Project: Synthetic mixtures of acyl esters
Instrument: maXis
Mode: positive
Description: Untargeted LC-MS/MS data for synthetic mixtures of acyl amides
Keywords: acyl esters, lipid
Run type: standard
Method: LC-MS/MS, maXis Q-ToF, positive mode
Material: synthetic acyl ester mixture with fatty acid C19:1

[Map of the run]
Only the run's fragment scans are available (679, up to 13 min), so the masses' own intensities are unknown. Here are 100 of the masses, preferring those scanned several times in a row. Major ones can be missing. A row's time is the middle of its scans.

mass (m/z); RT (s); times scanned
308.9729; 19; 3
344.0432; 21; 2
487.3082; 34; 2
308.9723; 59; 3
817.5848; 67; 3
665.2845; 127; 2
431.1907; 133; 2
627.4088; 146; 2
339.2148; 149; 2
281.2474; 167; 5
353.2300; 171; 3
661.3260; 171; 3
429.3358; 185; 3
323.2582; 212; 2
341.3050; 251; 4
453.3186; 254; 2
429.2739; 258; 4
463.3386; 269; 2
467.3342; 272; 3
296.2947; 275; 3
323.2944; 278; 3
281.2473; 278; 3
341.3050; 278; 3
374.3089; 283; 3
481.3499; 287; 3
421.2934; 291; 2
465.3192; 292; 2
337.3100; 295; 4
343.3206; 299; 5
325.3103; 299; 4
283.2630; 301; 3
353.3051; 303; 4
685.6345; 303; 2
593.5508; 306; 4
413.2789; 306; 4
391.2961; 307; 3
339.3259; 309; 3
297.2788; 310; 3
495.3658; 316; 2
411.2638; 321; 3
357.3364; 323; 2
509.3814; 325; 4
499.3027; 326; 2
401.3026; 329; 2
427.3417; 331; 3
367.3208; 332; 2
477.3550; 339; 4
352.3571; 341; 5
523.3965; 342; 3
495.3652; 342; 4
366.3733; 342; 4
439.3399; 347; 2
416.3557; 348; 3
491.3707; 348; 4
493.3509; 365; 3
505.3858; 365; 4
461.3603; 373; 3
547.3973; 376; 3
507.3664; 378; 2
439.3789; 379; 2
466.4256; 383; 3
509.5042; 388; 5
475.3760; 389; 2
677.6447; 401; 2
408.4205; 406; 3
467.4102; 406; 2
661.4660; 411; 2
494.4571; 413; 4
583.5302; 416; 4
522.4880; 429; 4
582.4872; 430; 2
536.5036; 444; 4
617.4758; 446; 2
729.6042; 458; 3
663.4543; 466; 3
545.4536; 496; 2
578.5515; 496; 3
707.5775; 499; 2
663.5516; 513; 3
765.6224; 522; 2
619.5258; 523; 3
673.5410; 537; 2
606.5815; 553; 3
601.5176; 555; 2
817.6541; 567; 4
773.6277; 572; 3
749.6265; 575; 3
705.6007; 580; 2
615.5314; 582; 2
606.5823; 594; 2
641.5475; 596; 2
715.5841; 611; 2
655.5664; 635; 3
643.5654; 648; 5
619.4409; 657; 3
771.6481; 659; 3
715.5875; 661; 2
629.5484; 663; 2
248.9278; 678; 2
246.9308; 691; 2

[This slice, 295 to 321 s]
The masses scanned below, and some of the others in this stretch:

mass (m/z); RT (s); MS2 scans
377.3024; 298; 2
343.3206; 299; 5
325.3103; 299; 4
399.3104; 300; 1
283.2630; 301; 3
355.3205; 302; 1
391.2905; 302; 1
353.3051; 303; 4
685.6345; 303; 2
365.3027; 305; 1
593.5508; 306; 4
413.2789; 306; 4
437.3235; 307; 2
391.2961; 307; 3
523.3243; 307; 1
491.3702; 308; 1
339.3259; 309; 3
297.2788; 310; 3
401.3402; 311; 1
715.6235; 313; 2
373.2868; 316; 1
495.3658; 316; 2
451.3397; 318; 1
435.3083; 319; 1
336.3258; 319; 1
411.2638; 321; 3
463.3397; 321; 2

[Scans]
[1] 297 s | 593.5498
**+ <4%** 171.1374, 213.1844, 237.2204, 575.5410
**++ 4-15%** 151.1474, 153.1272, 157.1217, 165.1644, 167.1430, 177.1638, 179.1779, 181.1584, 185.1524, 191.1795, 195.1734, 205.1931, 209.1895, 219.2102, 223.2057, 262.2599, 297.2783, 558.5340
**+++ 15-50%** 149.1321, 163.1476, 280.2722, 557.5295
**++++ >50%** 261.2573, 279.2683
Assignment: The ion is C38H73O4+. Class: Fatty Acyls.
Assigned peaks:
- 151.1474: C11H19+
- 153.1272: C10H17O+
- 157.1217: C9H17O2+
- 163.1476: C12H19+
- 165.1644: C12H21+
- 167.1430: C11H19O+
- 177.1638: C13H21+
- 181.1584: C12H21O+
- 185.1524: C11H21O2+
- 191.1795: C14H23+
- 195.1734: C13H23O+
- 209.1895: C14H25O+
- 219.2102: C16H27+
- 223.2057: C15H27O+
- 261.2573: C19H33+
- 279.2683: C19H35O+
- 297.2783: C19H37O2+
- 557.5295: C38H69O2+ loss of 2 H2O

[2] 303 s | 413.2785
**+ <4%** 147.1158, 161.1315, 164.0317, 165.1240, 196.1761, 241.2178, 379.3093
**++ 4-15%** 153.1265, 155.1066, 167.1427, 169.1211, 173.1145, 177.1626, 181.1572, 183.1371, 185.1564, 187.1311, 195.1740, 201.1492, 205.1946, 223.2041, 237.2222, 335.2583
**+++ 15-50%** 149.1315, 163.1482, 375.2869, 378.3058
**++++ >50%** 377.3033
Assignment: Fragments with one fitting formula: 167.1427 C11H19O+, 163.1482 C12H19+, 155.1066 C9H15O2+.

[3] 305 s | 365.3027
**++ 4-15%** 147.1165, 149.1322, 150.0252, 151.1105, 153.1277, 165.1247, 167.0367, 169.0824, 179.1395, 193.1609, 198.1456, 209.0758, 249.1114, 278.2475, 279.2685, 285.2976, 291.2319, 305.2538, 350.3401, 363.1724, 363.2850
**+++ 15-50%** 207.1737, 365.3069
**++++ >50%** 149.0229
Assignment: The ion is C21H42NaO3+. This ion alone may not settle the call.

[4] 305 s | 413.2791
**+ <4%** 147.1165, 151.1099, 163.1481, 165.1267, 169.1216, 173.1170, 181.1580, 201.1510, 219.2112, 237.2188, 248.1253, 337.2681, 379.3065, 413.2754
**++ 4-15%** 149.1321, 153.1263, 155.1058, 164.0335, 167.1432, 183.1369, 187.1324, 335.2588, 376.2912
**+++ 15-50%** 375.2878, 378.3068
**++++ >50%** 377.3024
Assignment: Mass differences fit HCl to 377.3024.

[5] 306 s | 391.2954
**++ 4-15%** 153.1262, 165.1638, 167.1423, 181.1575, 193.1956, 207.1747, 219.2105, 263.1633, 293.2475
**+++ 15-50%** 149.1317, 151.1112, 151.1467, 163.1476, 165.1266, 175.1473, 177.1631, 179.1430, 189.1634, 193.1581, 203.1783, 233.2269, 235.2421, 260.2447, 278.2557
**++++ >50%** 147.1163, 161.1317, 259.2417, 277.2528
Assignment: Ranked ion formulas (unconfirmed): C23H39N2O3+, score 0.75. Top candidate: [M+H]+ of C23H38N2O3. Assuming C23H39N2O3+: peaks explained: 293.2475 C19H33O2+, 277.2528 C19H33O+, 263.1633 C16H23O3+, 259.2417 C19H31+, 235.2421 C17H31+, 233.2269 C17H29+, 219.2105 C16H27+, 207.1747 C14H23O+, 203.1783 C15H23+, 193.1956 C14H25+, 193.1581 C13H21O+, 189.1634 C14H21+, 181.1575 C12H21O+, 179.1430 C12H19O+, 177.1631 C13H21+, 175.1473 C13H19+, 167.1423 C11H19O+, 165.1638 C12H21+, 165.1266 C11H17O+, 163.1476 C12H19+, 161.1317 C12H17+, 153.1262 C10H17O+, 151.1112 C10H15O+, 147.1163 C11H15+.

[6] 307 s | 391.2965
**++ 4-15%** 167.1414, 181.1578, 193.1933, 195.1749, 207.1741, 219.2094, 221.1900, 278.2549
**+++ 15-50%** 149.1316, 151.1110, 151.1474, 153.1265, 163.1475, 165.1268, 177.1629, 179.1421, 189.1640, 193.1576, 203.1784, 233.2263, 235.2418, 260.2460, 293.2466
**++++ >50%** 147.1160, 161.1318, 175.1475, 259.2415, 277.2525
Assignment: Ranked ion formulas (unconfirmed): C23H39N2O3+, score 0.56; C21H44O4P+, score 0.09. Top candidate: [M+H]+ of C23H38N2O3. Assuming C23H39N2O3+: assigned ions: 293.2466 C19H33O2+, 277.2525 C19H33O+, 259.2415 C19H31+, 235.2418 C17H31+, 233.2263 C17H29+, 221.1900 C15H25O+, 219.2094 C16H27+, 207.1741 C14H23O+, 203.1784 C15H23+, 195.1749 C13H23O+, 193.1576 C13H21O+, 189.1640 C14H21+, 181.1578 C12H21O+, 179.1421 C12H19O+, 177.1629 C13H21+, 175.1475 C13H19+, 165.1268 C11H17O+, 163.1475 C12H19+, 161.1318 C12H17+, 153.1265 C10H17O+, 151.1474 C11H19+, 151.1110 C10H15O+, 147.1160 C11H15+.

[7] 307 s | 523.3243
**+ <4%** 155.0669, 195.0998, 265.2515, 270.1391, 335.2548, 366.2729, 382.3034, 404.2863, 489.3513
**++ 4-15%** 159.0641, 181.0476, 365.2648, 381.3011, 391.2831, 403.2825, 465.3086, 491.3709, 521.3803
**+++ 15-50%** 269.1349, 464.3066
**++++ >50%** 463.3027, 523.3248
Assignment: Tentatively 2,3-diacetyloxypropyl 12-acetyloxyoctadecanoate, CCCCCCC(CCCCCCCCCCC(=O)OCC(COC(C)=O)OC(C)=O)OC(C)=O or a related isomer (C27H48O8, [M+Na]+).
Assigned peaks:
- 159.0641: C7H11O4+
- 181.0476: C7H10NaO4+
- 265.2515: C18H33O+
- 269.1349: C12H22NaO5+
- 365.2648: C20H38NaO4+ loss of C7H10O4
- 381.3011: C23H41O4+ loss of C4H7NaO4
- 391.2831: C24H39O4+
- 463.3027: C25H44NaO6+ loss of C2H4O2
- 523.3248: precursor
Structure candidates for C27H48O8 [M+Na]+, most likely first:
- 2,3-diacetyloxypropyl 12-acetyloxyoctadecanoate, CCCCCCC(CCCCCCCCCCC(=O)OCC(COC(C)=O)OC(C)=O)OC(C)=O: 0.37
- 1,3-diacetyloxypropan-2-yl 12-acetyloxyoctadecanoate, CCCCCCC(CCCCCCCCCCC(=O)OC(COC(C)=O)COC(C)=O)OC(C)=O: 0.07
- CCCCCCCC(CCCCCCCCCC(=O)OCC(COC(C)=O)OC(C)=O)OC(C)=O: 0.06
- 2,3-diacetyloxypropyl 3-acetyloxyoctadecanoate, CCCCCCCCCCCCCCCC(CC(=O)OCC(COC(C)=O)OC(C)=O)OC(C)=O: 0.03
- something else: 0.47

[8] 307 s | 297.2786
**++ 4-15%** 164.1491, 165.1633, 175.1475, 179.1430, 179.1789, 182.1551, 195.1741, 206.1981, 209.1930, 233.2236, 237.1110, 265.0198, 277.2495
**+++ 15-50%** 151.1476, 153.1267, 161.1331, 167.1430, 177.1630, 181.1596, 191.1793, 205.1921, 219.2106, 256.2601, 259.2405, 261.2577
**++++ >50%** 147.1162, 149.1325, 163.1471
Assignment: Tentative composition C19H37O2+. This ion alone may not settle the call.
Assigned peaks:
- 147.1162: C11H15+
- 151.1476: C11H19+ loss of C8H18O2
- 153.1267: C10H17O+ loss of C9H20O
- 161.1331: C12H17+
- 163.1471: C12H19+
- 165.1633: C12H21+ loss of C7H16O2
- 167.1430: C11H19O+ loss of C8H18O
- 179.1789: C13H23+ loss of C6H14O2
- 195.1741: C13H23O+ loss of C6H14O
- 219.2106: C16H27+
- 261.2577: C19H33+ loss of 2 H2O

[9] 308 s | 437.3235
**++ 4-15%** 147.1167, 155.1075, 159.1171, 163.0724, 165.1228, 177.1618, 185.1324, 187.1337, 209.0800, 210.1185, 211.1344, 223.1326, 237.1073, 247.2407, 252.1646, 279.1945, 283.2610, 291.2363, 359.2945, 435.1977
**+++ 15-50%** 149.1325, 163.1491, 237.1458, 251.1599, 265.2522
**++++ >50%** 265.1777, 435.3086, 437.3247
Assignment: Fragments with one fitting formula: 165.1228 C6H17N2O3+, 159.1171 C12H15+, 147.1167 C11H15+.

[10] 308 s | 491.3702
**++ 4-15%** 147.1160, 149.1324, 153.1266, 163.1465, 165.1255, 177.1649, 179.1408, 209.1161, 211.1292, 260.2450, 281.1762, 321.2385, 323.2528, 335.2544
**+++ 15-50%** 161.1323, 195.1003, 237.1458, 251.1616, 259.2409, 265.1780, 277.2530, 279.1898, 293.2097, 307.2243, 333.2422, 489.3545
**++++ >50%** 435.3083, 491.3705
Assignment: Fragments with one fitting formula: 161.1323 C12H17+, 147.1160 C11H15+.

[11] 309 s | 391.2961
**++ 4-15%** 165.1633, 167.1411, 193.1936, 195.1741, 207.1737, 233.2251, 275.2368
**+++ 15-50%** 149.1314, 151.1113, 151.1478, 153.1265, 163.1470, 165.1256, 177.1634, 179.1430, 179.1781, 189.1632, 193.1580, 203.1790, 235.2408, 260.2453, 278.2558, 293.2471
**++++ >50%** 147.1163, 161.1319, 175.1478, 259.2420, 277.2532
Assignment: Ranked ion formulas (unconfirmed): C23H39N2O3+, score 0.54. Top candidate: [M+H]+ of C23H38N2O3. Assuming C23H39N2O3+: assigned ions: 293.2471 C19H33O2+, 277.2532 C19H33O+, 275.2368 C19H31O+, 259.2420 C19H31+, 235.2408 C17H31+, 233.2251 C17H29+, 207.1737 C14H23O+, 203.1790 C15H23+, 195.1741 C13H23O+, 193.1580 C13H21O+, 189.1632 C14H21+, 179.1781 C13H23+, 179.1430 C12H19O+, 177.1634 C13H21+, 175.1478 C13H19+, 165.1633 C12H21+, 163.1470 C12H19+, 161.1319 C12H17+, 153.1265 C10H17O+, 151.1478 C11H19+, 151.1113 C10H15O+, 147.1163 C11H15+.

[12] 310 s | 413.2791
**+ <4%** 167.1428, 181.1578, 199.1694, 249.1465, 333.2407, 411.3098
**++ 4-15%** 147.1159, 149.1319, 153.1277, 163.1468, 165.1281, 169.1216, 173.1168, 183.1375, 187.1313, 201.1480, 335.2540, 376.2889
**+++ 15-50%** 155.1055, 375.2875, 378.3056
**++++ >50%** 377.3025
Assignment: Mass differences fit HCl to 377.3025. Fragments with one fitting formula: 153.1277 C10H17O+, 147.1159 C11H15+.

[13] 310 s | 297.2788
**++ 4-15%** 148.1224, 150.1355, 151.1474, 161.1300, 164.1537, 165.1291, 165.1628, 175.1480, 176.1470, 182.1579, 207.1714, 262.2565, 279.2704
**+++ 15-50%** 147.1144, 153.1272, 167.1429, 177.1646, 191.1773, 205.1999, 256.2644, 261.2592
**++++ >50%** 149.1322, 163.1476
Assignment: Tentative composition C19H37O2+. This ion alone may not settle the call.
Assigned peaks:
- 151.1474: C11H19+ loss of C8H18O2
- 153.1272: C10H17O+ loss of C9H20O
- 163.1476: C12H19+
- 165.1628: C12H21+ loss of C7H16O2
- 167.1429: C11H19O+ loss of C8H18O

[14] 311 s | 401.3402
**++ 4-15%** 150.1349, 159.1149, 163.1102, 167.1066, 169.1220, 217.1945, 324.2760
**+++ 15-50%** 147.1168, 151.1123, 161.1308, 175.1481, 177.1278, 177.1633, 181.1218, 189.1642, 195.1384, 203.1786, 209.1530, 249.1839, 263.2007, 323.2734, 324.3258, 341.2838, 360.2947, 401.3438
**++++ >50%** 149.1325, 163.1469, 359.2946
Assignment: Fragments with one fitting formula: 169.1220 C10H17O2+, 147.1168 C11H15+.

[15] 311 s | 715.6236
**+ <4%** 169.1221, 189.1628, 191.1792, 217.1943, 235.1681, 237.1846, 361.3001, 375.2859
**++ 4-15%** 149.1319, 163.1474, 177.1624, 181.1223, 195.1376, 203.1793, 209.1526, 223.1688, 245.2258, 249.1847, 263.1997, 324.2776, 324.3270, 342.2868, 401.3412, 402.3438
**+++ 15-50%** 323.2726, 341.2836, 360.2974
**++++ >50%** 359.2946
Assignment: Tentative composition C46H83O5+.
Assigned peaks:
- 163.1474: C12H19+
- 181.1223: C11H17O2+
- 195.1376: C12H19O2+
- 203.1793: C15H23+
- 209.1526: C13H21O2+
- 223.1688: C14H23O2+
- 245.2258: C18H29+
- 249.1847: C16H25O2+
- 263.1997: C17H27O2+
- 323.2726: C24H35+
- 341.2836: C24H37O+
- 359.2946: C24H39O2+
- 401.3412: C27H45O2+

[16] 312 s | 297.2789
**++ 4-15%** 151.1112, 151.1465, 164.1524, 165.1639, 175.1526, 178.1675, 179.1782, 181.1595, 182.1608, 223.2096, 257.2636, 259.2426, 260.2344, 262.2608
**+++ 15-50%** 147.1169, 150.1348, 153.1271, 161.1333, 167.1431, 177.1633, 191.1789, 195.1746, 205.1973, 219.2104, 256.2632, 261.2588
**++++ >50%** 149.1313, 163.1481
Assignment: Tentative composition C19H37O2+. This ion alone may not settle the call.
Assigned peaks:
- 147.1169: C11H15+
- 151.1112: C10H15O+
- 153.1271: C10H17O+ loss of C9H20O
- 163.1481: C12H19+
- 165.1639: C12H21+ loss of C7H16O2
- 167.1431: C11H19O+ loss of C8H18O
- 179.1782: C13H23+ loss of C6H14O2
- 195.1746: C13H23O+ loss of C6H14O
- 219.2104: C16H27+

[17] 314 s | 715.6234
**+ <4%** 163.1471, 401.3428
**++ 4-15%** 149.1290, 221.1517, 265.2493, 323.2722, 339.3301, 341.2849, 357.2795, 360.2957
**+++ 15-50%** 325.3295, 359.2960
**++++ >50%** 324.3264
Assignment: Tentative composition C46H83O5+. This scan alone may not settle the call. Much of the strong signal is not assigned to this ion.

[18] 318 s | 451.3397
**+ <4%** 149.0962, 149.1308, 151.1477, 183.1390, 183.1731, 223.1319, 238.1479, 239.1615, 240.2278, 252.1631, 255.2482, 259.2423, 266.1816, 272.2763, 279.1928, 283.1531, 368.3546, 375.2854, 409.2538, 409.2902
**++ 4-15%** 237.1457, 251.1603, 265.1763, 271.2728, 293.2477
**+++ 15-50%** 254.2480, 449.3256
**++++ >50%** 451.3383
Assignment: Tentative composition C27H47O5+. This scan alone may not settle the call.

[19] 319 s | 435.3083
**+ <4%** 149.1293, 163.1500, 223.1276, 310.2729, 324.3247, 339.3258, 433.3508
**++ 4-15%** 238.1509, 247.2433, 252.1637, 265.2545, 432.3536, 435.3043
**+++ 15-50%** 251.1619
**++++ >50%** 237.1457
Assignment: Tentative composition C24H44NaO5+.
Assigned peaks:
- 237.1457: C12H22NaO3+ loss of C12H22O2
- 251.1619: C13H24NaO3+ loss of C11H20O2
- 435.3043: precursor

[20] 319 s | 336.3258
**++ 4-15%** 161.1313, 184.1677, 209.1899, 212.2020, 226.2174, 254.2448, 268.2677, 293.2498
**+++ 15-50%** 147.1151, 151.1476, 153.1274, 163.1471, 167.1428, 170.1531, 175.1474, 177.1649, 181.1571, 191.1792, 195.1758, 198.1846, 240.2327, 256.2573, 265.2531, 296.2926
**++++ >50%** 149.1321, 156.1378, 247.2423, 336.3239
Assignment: Tentative composition C22H42NO+.
Assigned peaks:
- 151.1476: C11H19+ loss of C11H23NO
- 153.1274: C10H17O+ loss of C12H25N
- 156.1378: C9H18NO+ loss of C13H24
- 161.1313: C12H17+
- 163.1471: C12H19+ loss of C10H23NO
- 167.1428: C11H19O+ loss of C11H23N
- 170.1531: C10H20NO+ loss of C12H22
- 175.1474: C13H19+
- 191.1792: C14H23+ loss of C8H19NO
- 198.1846: C12H24NO+ loss of C10H18
- 209.1899: C14H25O+ loss of C8H17N
- 240.2327: C15H30NO+ loss of C7H12
- 247.2423: C18H31+ loss of C4H11NO
- 265.2531: C18H33O+ loss of C4H9N
- 336.3239: precursor

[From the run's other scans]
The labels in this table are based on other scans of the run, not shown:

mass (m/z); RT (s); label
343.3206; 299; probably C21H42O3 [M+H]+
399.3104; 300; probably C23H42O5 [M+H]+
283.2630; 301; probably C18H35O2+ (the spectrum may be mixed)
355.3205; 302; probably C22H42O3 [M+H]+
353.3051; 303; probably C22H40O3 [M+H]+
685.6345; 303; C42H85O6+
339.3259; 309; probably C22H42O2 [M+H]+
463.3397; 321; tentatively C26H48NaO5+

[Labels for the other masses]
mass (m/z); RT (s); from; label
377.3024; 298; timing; probably [M+Na]+ of the molecule that gives 355.3205 (C22H42O3)
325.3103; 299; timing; probably [M+H-H2O]+ of the molecule that gives 343.3206 (C21H42O3)
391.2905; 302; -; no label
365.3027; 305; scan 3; probably C21H42NaO3+
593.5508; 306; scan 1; C38H73O4+
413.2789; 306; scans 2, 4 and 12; no label
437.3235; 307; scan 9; no label
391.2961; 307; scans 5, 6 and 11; no label
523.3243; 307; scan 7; tentatively 2,3-diacetyloxypropyl 12-acetyloxyoctadecanoate or an isomer, C27H48O8 [M+Na]+
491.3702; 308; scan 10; no label
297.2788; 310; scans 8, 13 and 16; tentatively C19H37O2+
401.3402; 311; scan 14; no label
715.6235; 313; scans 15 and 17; tentatively C46H83O5+
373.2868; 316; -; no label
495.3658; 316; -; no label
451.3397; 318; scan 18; tentatively C27H47O5+
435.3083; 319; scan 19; tentatively C24H44NaO5+
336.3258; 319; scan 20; tentatively C22H42NO+
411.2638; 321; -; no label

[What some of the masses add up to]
- At 299 s, 2 masses probably come from one molecule, C21H42O3: 343.3206 [M+H]+ and 325.3103 [M+H-H2O]+.
- At 302 s, 2 masses probably come from one molecule, C22H42O3: 355.3205 [M+H]+ and 377.3024 [M+Na]+.